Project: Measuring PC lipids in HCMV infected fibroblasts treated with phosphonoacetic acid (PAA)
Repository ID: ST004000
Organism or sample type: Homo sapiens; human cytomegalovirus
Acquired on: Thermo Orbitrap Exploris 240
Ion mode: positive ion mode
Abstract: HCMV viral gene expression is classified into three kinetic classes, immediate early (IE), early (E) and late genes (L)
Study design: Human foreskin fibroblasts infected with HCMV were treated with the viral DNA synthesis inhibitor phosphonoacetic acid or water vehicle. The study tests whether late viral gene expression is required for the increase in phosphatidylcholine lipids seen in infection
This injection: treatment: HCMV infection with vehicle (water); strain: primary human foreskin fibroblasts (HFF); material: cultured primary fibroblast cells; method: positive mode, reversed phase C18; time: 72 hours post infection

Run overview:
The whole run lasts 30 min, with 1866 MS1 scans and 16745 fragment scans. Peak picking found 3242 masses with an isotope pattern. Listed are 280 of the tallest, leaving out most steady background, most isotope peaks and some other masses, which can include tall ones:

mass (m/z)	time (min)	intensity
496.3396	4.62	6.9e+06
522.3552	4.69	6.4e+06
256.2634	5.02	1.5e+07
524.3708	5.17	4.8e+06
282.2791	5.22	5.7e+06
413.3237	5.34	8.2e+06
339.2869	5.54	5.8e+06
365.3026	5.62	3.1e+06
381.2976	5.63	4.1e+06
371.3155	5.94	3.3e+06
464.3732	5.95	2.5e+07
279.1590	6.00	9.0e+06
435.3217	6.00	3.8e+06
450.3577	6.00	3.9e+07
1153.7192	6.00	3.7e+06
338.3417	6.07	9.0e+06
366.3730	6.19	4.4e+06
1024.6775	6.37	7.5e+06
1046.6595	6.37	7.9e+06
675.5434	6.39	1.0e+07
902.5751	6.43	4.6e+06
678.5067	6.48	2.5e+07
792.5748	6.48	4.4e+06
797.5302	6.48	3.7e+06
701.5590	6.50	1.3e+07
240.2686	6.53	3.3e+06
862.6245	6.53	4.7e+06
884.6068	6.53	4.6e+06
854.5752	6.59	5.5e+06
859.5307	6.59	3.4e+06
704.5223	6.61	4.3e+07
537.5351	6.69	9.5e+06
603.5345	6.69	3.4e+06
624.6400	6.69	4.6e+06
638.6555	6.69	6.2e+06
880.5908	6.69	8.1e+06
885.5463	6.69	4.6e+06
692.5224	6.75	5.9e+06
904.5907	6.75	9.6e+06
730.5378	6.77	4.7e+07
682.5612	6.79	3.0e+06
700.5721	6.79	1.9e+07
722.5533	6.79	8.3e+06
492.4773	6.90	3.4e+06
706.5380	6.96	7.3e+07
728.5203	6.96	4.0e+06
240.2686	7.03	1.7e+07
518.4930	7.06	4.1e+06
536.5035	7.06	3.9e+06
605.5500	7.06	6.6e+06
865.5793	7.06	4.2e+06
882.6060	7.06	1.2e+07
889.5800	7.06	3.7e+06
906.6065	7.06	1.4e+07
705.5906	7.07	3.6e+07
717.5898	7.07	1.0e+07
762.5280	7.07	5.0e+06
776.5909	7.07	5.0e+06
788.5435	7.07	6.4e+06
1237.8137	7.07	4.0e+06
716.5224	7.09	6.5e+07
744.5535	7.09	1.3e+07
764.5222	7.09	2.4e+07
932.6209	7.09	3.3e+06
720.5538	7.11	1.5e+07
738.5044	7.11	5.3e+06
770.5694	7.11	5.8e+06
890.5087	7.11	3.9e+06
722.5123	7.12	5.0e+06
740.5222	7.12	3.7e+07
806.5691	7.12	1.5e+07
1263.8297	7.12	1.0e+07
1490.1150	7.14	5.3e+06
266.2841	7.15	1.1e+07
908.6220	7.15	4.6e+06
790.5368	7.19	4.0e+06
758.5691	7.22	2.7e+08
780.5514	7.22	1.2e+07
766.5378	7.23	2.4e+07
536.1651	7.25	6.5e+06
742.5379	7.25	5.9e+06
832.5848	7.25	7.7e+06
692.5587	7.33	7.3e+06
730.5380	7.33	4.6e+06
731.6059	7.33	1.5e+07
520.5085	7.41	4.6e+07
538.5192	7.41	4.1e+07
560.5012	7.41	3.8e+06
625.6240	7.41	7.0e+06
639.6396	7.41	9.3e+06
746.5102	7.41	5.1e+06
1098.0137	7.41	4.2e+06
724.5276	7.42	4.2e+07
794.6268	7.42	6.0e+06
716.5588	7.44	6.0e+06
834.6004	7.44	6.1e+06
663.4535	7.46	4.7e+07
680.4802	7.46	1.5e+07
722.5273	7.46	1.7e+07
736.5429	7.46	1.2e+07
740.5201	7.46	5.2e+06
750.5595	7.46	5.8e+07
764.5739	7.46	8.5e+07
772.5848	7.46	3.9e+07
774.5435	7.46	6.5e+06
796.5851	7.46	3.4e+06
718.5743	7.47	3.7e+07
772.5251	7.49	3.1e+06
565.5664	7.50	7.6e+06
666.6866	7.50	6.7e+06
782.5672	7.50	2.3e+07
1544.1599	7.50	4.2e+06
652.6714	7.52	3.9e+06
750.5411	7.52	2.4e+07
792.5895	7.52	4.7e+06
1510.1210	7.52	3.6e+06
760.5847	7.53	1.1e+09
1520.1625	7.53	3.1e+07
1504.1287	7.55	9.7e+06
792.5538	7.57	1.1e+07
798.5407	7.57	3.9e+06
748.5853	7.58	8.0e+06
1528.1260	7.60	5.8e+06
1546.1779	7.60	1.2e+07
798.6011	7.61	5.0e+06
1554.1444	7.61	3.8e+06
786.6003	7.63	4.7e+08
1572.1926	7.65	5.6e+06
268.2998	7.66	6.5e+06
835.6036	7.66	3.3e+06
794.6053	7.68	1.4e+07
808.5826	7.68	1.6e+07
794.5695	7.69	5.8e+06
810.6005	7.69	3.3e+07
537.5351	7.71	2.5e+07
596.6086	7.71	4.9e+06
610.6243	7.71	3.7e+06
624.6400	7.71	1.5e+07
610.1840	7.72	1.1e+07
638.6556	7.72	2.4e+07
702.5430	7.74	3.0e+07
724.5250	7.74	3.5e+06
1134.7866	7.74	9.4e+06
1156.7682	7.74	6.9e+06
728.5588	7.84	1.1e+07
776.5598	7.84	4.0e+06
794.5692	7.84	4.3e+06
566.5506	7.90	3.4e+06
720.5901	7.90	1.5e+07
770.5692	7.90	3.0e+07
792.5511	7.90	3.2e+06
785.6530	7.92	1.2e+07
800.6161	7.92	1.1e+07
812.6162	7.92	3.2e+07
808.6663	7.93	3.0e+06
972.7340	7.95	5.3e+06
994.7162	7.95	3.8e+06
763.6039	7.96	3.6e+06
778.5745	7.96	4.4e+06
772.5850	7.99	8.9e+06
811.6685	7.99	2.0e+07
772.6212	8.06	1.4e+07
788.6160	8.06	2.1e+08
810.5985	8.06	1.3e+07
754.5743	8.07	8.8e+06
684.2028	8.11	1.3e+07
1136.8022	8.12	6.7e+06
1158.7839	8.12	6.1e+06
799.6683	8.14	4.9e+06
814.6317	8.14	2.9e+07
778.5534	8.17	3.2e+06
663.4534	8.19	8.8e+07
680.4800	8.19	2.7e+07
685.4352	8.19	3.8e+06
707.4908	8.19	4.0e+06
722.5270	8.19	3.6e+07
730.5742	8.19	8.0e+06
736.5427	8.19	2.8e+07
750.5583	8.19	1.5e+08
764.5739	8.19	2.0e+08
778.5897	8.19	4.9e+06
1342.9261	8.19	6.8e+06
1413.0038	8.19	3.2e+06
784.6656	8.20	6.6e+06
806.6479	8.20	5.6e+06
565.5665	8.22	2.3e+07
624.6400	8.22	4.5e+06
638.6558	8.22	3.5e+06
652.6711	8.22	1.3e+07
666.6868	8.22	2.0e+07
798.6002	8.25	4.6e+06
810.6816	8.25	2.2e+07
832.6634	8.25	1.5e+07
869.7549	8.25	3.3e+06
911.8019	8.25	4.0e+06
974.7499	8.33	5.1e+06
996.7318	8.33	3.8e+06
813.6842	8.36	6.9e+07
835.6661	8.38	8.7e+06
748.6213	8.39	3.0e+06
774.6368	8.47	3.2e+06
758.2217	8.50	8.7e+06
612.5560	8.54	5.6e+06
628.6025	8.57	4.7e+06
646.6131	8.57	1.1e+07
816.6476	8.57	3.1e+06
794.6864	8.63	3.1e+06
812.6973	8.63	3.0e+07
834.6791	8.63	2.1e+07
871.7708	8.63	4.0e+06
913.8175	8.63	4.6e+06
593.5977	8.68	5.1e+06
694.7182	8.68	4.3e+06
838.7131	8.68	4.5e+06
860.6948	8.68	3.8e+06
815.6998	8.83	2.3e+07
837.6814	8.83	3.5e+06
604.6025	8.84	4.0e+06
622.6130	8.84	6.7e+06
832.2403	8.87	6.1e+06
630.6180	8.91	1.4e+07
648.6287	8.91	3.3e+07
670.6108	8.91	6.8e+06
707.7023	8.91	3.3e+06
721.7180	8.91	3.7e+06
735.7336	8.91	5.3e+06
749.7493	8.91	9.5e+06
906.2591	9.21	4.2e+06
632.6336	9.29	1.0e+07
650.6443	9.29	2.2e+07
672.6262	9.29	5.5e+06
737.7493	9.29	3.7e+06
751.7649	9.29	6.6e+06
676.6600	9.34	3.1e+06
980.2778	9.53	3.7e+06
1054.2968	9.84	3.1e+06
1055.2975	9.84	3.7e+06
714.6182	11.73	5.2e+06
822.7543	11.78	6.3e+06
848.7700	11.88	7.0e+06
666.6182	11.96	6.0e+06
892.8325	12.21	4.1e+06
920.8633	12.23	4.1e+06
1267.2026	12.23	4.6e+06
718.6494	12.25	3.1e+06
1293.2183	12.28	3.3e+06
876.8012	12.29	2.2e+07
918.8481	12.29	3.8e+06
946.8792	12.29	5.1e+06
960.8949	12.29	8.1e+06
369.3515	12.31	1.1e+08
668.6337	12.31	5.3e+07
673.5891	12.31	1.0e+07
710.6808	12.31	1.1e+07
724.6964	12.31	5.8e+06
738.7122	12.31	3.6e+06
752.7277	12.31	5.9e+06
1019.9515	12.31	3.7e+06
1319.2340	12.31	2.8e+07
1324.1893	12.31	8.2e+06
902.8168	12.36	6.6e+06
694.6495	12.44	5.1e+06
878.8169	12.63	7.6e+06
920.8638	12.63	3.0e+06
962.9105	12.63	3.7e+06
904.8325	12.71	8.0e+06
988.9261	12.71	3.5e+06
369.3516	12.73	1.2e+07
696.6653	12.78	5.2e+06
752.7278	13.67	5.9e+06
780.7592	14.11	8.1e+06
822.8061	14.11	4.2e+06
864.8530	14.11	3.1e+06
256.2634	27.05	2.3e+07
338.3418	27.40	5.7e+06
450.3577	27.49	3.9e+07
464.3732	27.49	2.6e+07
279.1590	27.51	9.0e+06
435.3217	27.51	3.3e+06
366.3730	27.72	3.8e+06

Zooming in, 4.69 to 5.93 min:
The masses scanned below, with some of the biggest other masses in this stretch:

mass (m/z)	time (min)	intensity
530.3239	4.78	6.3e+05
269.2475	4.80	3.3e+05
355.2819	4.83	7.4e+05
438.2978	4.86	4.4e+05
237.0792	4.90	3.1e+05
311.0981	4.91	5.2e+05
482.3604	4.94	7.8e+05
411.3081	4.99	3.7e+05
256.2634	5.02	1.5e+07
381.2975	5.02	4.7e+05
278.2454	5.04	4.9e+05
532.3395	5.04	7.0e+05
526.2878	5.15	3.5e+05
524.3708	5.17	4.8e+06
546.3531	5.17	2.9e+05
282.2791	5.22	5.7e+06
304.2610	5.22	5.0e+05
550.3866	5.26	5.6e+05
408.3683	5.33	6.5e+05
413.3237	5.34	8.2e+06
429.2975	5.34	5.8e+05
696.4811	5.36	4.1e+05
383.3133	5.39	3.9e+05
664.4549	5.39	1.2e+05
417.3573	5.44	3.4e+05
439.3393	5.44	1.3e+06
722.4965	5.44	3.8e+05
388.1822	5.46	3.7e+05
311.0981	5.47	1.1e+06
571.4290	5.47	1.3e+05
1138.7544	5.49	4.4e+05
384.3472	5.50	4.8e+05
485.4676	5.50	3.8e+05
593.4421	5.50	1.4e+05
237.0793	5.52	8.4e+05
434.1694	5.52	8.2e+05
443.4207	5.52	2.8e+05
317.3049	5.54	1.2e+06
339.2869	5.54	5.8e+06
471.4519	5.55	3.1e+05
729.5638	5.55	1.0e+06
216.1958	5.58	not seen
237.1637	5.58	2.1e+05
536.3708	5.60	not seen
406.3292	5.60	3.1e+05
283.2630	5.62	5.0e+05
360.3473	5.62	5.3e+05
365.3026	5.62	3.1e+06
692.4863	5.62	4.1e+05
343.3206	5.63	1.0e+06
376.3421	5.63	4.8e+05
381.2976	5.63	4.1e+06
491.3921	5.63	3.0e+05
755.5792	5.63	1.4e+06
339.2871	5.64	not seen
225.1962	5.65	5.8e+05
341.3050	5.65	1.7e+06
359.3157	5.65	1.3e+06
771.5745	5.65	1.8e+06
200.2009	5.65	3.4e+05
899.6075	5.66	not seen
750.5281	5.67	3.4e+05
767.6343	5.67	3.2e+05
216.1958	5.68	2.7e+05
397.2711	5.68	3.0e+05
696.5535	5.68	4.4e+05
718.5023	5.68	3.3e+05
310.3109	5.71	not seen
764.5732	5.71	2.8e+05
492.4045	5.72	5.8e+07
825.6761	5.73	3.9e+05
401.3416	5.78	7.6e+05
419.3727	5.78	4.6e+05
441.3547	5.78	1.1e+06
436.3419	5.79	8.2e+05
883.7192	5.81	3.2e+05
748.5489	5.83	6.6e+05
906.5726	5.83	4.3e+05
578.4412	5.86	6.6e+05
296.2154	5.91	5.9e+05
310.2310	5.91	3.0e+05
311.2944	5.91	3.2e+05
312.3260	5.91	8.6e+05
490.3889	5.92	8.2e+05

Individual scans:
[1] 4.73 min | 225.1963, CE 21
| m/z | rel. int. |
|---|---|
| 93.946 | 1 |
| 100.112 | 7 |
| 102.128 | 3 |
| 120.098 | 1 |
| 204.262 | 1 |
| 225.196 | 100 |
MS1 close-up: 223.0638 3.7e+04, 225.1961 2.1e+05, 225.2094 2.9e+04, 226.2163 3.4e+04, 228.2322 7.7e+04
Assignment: Likely formula C13H24N2O ([M+H]+, ion C13H25N2O+).
Structure candidates for C13H24N2O [M+H]+, most likely first:
  Dicyclohexylurea, O=C(NC1CCCCC1)NC1CCCCC1 (0.36)
  not listed (0.64)
Fragment ions:
  100.112 C6H14N+ (C7H11NO lost)
  102.128 C6H16N+ (C7H9NO lost)
  225.196 C13H25N2O+ (precursor)

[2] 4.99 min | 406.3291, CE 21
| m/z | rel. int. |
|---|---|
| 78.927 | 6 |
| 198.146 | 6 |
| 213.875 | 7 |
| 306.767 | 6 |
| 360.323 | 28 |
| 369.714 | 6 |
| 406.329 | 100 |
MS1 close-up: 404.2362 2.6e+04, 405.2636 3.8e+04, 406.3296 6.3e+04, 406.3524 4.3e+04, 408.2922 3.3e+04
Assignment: The ion is C23H45NNaO3+. Another ion of the same compound would help confirm this.
Fragment ions:
  198.146 C9H21NNaO2+
  360.323 C22H43NNaO+ (CH2O2 lost)
  406.329 C23H45NNaO3+ (precursor)

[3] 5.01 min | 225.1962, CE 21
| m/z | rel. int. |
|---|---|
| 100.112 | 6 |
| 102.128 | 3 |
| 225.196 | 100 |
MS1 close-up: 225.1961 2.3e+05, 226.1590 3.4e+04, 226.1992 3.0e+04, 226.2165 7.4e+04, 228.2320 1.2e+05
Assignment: C13H24N2O, seen as [M+H]+; assigned to Dicyclohexylurea, O=C(NC1CCCCC1)NC1CCCCC1. Class: Organic carbonic acids and derivatives.
Structure candidates for C13H24N2O [M+H]+, most likely first:
  Dicyclohexylurea, O=C(NC1CCCCC1)NC1CCCCC1 (0.92)
  not listed (0.08)
Fragment ions:
  100.112 C6H14N+ (*NC1CCCCC1)
  102.128 C6H16N+ (C7H9NO lost)
  225.196 C13H25N2O+ (precursor)

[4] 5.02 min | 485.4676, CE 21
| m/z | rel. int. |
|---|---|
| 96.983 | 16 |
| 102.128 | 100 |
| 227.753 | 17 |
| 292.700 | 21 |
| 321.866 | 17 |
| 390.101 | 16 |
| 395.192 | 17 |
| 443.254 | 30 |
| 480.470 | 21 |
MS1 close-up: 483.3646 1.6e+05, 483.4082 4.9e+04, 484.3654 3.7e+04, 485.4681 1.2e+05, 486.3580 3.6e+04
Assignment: Tentative composition C29H61N2O3+. A better scan would help confirm this. Much of the strong signal is not assigned to this ion.

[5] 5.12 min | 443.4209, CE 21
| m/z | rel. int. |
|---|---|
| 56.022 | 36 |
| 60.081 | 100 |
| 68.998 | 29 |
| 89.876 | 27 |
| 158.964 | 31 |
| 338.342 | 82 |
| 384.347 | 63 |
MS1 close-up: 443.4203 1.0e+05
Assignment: The ion is C26H55N2O3+.
Fragment ions:
  60.081 C3H10N+
  338.342 C22H44NO+ (C4H11NO2 lost)
  384.347 C23H46NO3+ (C3H9N lost)

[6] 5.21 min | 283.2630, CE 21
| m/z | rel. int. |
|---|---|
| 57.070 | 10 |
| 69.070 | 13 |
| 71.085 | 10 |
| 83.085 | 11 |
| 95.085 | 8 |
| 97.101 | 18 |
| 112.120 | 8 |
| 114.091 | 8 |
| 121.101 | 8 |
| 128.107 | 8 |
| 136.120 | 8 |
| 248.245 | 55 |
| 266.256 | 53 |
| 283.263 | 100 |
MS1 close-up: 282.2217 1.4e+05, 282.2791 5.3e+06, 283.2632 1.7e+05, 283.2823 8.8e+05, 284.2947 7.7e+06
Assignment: The ion is C18H35O2+. A better scan would help confirm this. The spectrum may be mixed.

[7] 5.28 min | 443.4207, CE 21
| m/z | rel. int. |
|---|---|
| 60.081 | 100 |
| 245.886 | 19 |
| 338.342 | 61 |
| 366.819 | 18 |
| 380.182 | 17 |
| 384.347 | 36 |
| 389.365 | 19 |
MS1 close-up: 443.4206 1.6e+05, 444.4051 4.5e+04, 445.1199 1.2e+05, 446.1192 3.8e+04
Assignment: The ion is C26H55N2O3+.
Fragment ions:
  60.081 C3H10N+
  338.342 C22H44NO+ (C4H11NO2 lost)
  384.347 C23H46NO3+ (C3H9N lost)
  389.365 C26H47NO+•

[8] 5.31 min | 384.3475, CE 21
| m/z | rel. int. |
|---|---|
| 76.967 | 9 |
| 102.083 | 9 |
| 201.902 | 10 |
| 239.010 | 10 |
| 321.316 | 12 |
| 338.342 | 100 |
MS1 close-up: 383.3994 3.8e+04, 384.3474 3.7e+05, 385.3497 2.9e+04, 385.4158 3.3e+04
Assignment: Comes out with scan 5, which has this ion among its fragments, so it may be a piece broken off in the ion source. Going by this scan only: The ion is C23H46NO3+.
Fragment ions:
  321.316 C22H41O+ (CH5NO2 lost)
  338.342 C22H44NO+ (CH2O2 lost)

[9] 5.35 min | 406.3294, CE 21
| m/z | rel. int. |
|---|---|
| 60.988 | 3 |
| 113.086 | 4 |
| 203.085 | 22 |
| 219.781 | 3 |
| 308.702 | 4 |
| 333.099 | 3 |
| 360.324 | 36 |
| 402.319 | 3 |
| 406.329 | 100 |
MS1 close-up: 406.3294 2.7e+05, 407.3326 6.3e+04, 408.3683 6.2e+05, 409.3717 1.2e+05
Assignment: The ion is C23H45NNaO3+. Another ion of the same compound would help confirm this.
Fragment ions:
  360.324 C22H43NNaO+ (CH2O2 lost)
  406.329 C23H45NNaO3+ (precursor)

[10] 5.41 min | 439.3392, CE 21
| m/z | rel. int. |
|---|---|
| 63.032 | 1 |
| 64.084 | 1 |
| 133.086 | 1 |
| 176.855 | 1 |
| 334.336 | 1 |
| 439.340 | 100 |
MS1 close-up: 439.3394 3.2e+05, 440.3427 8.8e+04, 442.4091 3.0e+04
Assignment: Tentative composition C24H48NaO5+. Another ion of the same compound would help confirm this.

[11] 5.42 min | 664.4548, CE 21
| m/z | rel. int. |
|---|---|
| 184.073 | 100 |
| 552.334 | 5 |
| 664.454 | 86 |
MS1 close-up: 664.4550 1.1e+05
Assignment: Likely formula C34H66NO9P ([M+H]+, ion C34H67NO9P+). Class: Glycerophospholipids.
Fragment ions:
  184.073 C5H15NO4P+
  664.454 C34H67NO9P+ (precursor)

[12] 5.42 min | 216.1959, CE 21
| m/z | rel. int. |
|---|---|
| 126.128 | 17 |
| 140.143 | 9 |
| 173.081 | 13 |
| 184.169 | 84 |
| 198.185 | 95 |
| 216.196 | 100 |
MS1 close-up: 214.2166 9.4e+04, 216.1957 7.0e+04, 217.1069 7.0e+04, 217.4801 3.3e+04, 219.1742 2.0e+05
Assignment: Likely formula C12H25NO2 ([M+H]+, ion C12H26NO2+).
Fragment ions:
  126.128 C8H16N+ (C4H10O2 lost)
  140.143 C9H18N+ (C3H8O2 lost)
  184.169 C11H22NO+ (CH4O lost)
  198.185 C12H24NO+ (H2O lost)
  216.196 C12H26NO2+ (precursor)

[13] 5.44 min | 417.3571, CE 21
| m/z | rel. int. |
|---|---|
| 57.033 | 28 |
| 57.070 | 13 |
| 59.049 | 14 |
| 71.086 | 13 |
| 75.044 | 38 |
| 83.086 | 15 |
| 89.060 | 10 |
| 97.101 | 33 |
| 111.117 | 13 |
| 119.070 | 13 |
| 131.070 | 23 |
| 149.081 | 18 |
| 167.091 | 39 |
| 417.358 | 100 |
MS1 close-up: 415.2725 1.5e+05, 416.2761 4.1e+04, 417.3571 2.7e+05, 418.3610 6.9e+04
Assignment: Likely formula C24H48O5 ([M+H]+, ion C24H49O5+).
Structure candidates for C24H48O5 [M+H]+, most likely first:
  CCCCCCCCC=CCCCCCCCCOCC(O)COCC(O)CO (0.44)
  CCCCCCCCC=CCCCCCCCCOC(CO)COCC(O)CO (0.12)
  not listed (0.44)
Fragment ions:
  57.033 C3H5O+
  57.070 C4H9+
  59.049 C3H7O+
  71.086 C5H11+
  75.044 C3H7O2+
  83.086 C6H11+
  97.101 C7H13+
  111.117 C8H15+
  119.070 C5H11O3+
  131.070 C6H11O3+
  149.081 C6H13O4+
  167.091 C6H15O5+
  417.358 C24H49O5+ (precursor)

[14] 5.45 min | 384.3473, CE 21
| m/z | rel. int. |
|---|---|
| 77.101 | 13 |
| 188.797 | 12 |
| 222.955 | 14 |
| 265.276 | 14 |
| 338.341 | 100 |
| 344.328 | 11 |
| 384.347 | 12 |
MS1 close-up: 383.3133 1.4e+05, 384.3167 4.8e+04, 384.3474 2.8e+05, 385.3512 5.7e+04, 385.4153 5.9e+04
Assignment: This mass peaks at the same time as that of scan 5, which has this ion among its fragments, so it may be a piece formed before the scan. Going by this scan only: The ion is C23H46NO3+.
Fragment ions:
  338.341 C22H44NO+ (CH2O2 lost)
  384.347 C23H46NO3+ (precursor)

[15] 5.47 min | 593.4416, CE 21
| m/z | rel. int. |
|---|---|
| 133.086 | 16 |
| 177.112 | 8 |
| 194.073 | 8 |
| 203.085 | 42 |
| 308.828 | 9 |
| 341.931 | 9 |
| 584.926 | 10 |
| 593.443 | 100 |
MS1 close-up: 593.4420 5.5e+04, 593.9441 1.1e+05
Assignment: Tentative formulas, best first: C35H61O7+, score 0.42. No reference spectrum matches. The spectrum may be mixed.

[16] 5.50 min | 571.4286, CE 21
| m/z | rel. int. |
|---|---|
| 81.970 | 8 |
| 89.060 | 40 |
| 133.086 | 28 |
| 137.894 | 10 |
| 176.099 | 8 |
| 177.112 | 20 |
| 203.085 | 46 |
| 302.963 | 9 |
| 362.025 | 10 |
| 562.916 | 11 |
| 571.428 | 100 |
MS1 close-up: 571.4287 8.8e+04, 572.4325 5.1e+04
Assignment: Formula: undetermined. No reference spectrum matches.

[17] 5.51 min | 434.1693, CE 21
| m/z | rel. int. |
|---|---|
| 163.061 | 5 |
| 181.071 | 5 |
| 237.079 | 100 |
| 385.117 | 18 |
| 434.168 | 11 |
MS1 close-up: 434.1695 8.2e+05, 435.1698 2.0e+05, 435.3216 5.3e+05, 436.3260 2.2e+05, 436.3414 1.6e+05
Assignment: Formula: undetermined. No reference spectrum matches.

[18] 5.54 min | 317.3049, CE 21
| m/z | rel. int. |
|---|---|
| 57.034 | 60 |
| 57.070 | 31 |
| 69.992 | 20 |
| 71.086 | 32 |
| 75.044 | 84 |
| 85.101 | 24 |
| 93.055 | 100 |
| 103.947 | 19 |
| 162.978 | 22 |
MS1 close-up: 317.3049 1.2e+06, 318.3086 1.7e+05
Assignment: Tentative: MG O-16:0 (C19H40O3, [M+H]+). Class: ether monoacylglycerol.
Fragment ions:
  57.034 C3H5O+
  57.070 C4H9+
  71.086 C5H11+
  75.044 C3H7O2+
  85.101 C6H13+
  93.055 C3H9O3+

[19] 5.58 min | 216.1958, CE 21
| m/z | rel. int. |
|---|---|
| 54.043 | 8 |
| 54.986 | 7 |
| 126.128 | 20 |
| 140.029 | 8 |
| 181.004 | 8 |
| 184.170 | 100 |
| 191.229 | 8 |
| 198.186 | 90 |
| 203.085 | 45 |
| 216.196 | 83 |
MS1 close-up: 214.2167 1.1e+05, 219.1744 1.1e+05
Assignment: Likely formula C12H25NO2 ([M+H]+, ion C12H26NO2+).
Fragment ions:
  126.128 C8H16N+ (C4H10O2 lost)
  184.170 C11H22NO+ (CH4O lost)
  198.186 C12H24NO+ (H2O lost)
  216.196 C12H26NO2+ (precursor)

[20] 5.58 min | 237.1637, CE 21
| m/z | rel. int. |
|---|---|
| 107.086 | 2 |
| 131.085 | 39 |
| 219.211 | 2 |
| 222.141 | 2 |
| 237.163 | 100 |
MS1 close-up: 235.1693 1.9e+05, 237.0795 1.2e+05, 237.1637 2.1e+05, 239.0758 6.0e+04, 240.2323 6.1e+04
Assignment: The ion is C18H21+.
Fragment ions:
  107.086 C8H11+ (C10H10 lost)
  131.085 C10H11+ (C8H10 lost)
  237.163 C18H21+ (precursor)

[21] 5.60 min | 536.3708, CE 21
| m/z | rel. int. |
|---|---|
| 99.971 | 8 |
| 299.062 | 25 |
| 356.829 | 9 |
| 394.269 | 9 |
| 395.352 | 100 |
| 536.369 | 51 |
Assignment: Fragments are those of a lysophosphatidylethanolamine. Mass fits LPE 22:1, C27H54NO7P, as [M+H]+. The chain is known only by its carbons and double bonds.
Fragment ions:
  395.352 C25H47O3+ (C2H8NO4P lost)
  536.369 C27H55NO7P+ (precursor)

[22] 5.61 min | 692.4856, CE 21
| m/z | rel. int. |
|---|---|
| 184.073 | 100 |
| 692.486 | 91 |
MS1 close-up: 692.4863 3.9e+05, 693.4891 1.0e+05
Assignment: Tentative composition C36H71NO9P+. Class: Glycerophospholipids.
Fragment ions:
  184.073 C5H15NO4P+
  692.486 C36H71NO9P+ (precursor)

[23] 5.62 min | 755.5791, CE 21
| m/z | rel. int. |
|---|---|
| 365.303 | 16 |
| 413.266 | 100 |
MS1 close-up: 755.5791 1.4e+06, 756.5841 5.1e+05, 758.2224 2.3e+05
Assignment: Tentative formulas, best first: C45H80NaO7+, score 0.16. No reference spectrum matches.

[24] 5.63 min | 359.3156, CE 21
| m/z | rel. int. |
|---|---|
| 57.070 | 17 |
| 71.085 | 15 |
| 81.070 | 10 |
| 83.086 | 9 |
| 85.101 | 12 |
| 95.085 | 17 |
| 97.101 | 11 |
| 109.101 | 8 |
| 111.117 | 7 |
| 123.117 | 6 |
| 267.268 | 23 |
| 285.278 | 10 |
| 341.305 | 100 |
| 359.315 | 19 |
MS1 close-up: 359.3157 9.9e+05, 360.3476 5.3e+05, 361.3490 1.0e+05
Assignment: [M+H]+ of C21H42O4. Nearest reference: MG 18:0; the fit is partial.
Fragment ions:
  57.070 C4H9+
  71.085 C5H11+
  81.070 C6H9+
  83.086 C6H11+
  85.101 C6H13+
  95.085 C7H11+
  97.101 C7H13+
  109.101 C8H13+
  111.117 C8H15+
  123.117 C9H15+
  267.268 C18H35O+ (C3H8O3 lost)
  285.278 C18H37O2+ (C3H6O2 lost)
  341.305 C21H41O3+ (H2O lost)
  359.315 C21H43O4+ (precursor)

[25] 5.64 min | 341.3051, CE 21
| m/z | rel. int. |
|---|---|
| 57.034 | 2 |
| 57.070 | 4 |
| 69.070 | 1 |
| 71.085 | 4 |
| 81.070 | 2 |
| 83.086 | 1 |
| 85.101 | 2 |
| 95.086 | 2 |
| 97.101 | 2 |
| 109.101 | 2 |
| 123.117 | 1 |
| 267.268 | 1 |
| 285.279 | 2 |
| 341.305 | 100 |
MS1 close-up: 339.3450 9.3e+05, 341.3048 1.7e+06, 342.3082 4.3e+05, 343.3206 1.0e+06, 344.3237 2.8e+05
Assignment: Comes out with scan 24, and the two masses fit one molecule, C21H42O4, as [M+H]+ there and [M+H-H2O]+ here. That would make the ion C21H41O3+.
Fragment ions:
  57.034 C3H5O+
  57.070 C4H9+
  69.070 C5H9+
  71.085 C5H11+
  81.070 C6H9+
  83.086 C6H11+
  85.101 C6H13+
  95.086 C7H11+
  97.101 C7H13+
  109.101 C8H13+
  123.117 C9H15+
  267.268 C18H35O+ (C3H6O2 lost)
  285.279 C18H37O2+ (C3H4O lost)
  341.305 C21H41O3+ (precursor)

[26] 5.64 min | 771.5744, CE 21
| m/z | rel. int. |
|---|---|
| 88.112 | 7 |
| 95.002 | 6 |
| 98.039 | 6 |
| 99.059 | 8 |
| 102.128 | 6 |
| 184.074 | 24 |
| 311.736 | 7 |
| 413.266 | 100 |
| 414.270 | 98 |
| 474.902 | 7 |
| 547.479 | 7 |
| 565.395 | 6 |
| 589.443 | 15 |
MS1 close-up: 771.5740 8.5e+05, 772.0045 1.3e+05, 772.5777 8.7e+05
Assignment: Formula: undetermined. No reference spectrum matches.

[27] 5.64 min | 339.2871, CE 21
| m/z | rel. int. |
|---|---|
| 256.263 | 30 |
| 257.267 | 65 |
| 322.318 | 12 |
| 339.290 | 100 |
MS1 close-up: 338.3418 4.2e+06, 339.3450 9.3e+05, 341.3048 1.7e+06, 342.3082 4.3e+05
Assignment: The ion is C19H40NaO3+. Another ion of the same compound would help confirm this.

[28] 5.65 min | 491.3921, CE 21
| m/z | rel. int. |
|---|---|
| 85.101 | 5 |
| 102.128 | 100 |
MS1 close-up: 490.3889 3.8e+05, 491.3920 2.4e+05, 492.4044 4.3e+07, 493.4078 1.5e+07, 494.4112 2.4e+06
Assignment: Tentative composition C30H52NO4+. What was isolated is the M+1 isotope of that ion.

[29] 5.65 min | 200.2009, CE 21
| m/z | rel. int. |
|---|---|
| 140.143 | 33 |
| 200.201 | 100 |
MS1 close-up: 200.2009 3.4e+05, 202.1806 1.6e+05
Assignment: Likely formula C12H25NO ([M+H]+, ion C12H26NO+).
Fragment ions:
  140.143 C9H18N+ (C3H8O lost)
  200.201 C12H26NO+ (precursor)

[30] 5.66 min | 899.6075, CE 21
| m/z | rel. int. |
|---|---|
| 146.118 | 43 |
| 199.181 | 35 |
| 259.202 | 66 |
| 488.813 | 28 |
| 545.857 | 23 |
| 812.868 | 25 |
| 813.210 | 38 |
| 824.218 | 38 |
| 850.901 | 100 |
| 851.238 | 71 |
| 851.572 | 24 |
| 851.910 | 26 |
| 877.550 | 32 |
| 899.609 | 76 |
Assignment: Formula: undetermined. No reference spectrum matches.

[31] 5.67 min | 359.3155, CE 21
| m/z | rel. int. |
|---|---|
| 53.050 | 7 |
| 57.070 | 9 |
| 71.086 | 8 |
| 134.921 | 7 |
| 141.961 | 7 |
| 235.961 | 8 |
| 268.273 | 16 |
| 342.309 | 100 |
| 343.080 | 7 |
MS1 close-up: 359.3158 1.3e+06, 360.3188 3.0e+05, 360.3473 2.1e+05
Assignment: Tentative composition C21H43O4+. Much of the strong signal is not assigned to this ion.

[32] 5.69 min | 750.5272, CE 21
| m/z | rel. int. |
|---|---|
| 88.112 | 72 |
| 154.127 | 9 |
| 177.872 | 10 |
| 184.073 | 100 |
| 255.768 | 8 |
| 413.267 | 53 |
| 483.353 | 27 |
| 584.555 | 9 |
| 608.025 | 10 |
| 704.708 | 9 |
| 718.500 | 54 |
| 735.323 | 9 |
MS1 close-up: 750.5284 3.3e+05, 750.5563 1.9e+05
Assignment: Tentative composition C39H77NO10P+.
Fragment ions:
  88.112 C5H14N+
  184.073 C5H15NO4P+
  413.267 C19H42O7P+
  718.500 C38H73NO9P+ (CH4O lost)

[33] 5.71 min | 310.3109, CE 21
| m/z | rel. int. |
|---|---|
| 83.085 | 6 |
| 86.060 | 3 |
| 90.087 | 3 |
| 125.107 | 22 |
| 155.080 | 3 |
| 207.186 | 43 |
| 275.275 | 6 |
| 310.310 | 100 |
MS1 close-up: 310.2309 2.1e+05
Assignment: Precursor loses H2O + NH3 to 275.275. Formula: undetermined. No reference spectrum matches.

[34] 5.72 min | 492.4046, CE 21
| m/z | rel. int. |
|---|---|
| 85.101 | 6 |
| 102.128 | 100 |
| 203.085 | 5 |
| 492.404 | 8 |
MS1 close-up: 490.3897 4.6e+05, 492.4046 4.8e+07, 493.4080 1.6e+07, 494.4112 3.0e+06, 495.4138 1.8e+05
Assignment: Tentative composition C30H54NO4+.
Fragment ions:
  85.101 C6H13+
  102.128 C6H16N+
  492.404 C30H54NO4+ (precursor)

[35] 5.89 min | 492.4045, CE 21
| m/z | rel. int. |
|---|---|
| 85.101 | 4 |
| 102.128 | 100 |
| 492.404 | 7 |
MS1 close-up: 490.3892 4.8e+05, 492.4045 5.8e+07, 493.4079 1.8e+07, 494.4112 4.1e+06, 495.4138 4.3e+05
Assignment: Tentative composition C30H54NO4+. A better scan would help confirm this.
Fragment ions:
  85.101 C6H13+
  492.404 C30H54NO4+ (precursor)

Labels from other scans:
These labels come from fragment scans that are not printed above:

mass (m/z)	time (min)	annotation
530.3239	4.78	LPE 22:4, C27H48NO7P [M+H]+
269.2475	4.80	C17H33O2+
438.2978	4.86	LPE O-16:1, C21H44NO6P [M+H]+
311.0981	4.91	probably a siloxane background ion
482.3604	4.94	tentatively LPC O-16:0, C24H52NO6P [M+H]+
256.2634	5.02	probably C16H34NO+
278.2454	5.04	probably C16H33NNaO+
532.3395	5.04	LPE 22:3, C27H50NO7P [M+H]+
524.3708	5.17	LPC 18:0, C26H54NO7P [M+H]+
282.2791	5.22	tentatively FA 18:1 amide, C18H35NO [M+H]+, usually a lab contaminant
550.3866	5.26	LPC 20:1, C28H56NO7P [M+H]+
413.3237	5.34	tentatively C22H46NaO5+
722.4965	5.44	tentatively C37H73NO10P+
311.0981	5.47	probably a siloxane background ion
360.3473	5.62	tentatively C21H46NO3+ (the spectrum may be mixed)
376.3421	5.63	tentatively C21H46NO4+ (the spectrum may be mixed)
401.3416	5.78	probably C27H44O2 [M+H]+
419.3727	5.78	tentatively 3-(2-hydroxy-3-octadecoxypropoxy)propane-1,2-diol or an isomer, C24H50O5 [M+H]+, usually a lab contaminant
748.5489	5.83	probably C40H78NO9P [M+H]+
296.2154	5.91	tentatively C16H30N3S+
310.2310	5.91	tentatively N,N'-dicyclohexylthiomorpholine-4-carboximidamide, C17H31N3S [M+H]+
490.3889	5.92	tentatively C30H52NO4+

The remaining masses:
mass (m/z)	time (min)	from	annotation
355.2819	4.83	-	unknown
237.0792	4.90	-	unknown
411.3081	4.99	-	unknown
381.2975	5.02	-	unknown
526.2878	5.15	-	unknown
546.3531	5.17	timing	probably [M+Na]+ of the molecule that gives 524.3708 (LPC 18:0)
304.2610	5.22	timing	probably [M+Na]+ of the molecule that gives 282.2791 (tentatively FA 18:1 amide), usually a lab contaminant
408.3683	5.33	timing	probably [M+NH4]+ of the molecule that gives 413.3237 (tentatively C22H46O5)
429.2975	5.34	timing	probably [M+K]+ of the molecule that gives 413.3237 (tentatively C22H46O5)
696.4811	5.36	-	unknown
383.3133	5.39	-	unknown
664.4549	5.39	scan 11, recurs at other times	probably C34H66NO9P [M+H]+ (perhaps background, or a peak's tail)
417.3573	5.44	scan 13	probably C24H48O5 [M+H]+
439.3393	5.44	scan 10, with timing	probably [M+Na]+ of the molecule that gives 417.3573 (C24H48O5)
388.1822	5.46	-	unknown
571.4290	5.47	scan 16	unknown
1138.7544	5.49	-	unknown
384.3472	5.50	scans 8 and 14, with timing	C23H46NO3+, probably an in-source fragment of the molecule that gives 443.4207 (C26H55N2O3+)
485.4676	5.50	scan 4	tentatively C29H61N2O3+ (the spectrum may be mixed)
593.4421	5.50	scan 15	unknown
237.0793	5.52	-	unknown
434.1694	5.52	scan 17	unknown
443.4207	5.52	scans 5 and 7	C26H55N2O3+
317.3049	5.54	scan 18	tentatively MG O-16:0 or an isomer, C19H40O3 [M+H]+
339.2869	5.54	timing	probably [M+Na]+ of the molecule that gives 317.3049 (tentatively MG O-16:0 or an isomer)
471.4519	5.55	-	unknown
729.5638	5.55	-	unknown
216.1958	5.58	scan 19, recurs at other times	probably C12H25NO2 [M+H]+ (not in the survey scan, so doubtful) (perhaps background, or a peak's tail)
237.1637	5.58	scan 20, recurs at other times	C18H21+ (perhaps background, or a peak's tail)
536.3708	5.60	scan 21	LPE 22:1, C27H54NO7P [M+H]+ (not in the survey scan, so doubtful)
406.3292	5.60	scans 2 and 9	probably C23H45NNaO3+
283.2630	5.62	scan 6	probably C18H35O2+ (the spectrum may be mixed)
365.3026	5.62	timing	probably [M+Na]+ of the molecule that gives 360.3473 (tentatively C21H42O3)
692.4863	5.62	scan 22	tentatively C36H71NO9P+
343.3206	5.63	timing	probably [M+H]+ of the molecule that gives 360.3473 (tentatively C21H42O3)
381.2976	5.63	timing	probably [M+Na]+ of the molecule that gives 359.3157 (tentatively MG 18:0 or an isomer)
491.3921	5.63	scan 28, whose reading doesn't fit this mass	unknown
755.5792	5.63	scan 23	unknown
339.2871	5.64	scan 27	probably C19H40NaO3+ (not in the survey scan, so doubtful)
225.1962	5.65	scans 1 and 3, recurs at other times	Dicyclohexylurea, C13H24N2O [M+H]+, usually a lab contaminant (perhaps background, or a peak's tail)
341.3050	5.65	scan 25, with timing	probably [M+H-H2O]+ of the molecule that gives 359.3157 (tentatively MG 18:0 or an isomer)
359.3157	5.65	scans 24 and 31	tentatively MG 18:0 or an isomer, C21H42O4 [M+H]+
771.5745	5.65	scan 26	unknown
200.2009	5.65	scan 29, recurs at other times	probably C12H25NO [M+H]+ (perhaps background, or a peak's tail)
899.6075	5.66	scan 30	unknown
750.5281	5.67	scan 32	tentatively C39H77NO10P+
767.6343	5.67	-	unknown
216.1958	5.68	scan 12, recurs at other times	probably C12H25NO2 [M+H]+ (perhaps background, or a peak's tail)
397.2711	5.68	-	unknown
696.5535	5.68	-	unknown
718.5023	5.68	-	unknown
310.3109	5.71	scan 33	unknown
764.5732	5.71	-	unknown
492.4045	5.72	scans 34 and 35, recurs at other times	tentatively C30H54NO4+ (perhaps background, or a peak's tail)
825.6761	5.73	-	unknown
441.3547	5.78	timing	probably [M+Na]+ of the molecule that gives 419.3727 (C24H50O5), usually a lab contaminant
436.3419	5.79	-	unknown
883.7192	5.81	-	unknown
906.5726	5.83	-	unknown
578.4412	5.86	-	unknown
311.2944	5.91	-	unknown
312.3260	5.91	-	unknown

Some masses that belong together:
- At 5.17 min, 2 masses probably come from one molecule, LPC 18:0 (C26H54NO7P): 524.3708 [M+H]+ and 546.3531 [M+Na]+.
- At 5.22 min, 2 masses probably come from one molecule, tentatively FA 18:1 amide (C18H35NO), usually a lab contaminant: 282.2791 [M+H]+ and 304.2610 [M+Na]+.
- At 5.34 min, 3 masses probably come from one molecule, C22H46O5: 413.3237 [M+Na]+, 408.3683 [M+NH4]+ and 429.2975 [M+K]+.
- At 5.44 min, 2 masses probably come from one molecule, C24H48O5: 417.3573 [M+H]+ and 439.3393 [M+Na]+.
- At 5.54 min, 2 masses probably come from one molecule, tentatively MG O-16:0 or an isomer (C19H40O3): 317.3049 [M+H]+ and 339.2869 [M+Na]+.
- At 5.62 min, 3 masses probably come from one molecule, C21H42O3: 360.3473 [M+NH4]+, 343.3206 [M+H]+ and 365.3026 [M+Na]+.
- At 5.65 min, 3 masses probably come from one molecule, tentatively MG 18:0 or an isomer (C21H42O4): 359.3157 [M+H]+, 381.2976 [M+Na]+ and 341.3050 [M+H-H2O]+.
- At 5.78 min, 2 masses probably come from one molecule, tentatively 3-(2-hydroxy-3-octadecoxypropoxy)propane-1,2-diol or an isomer (C24H50O5), usually a lab contaminant: 419.3727 [M+H]+ and 441.3547 [M+Na]+.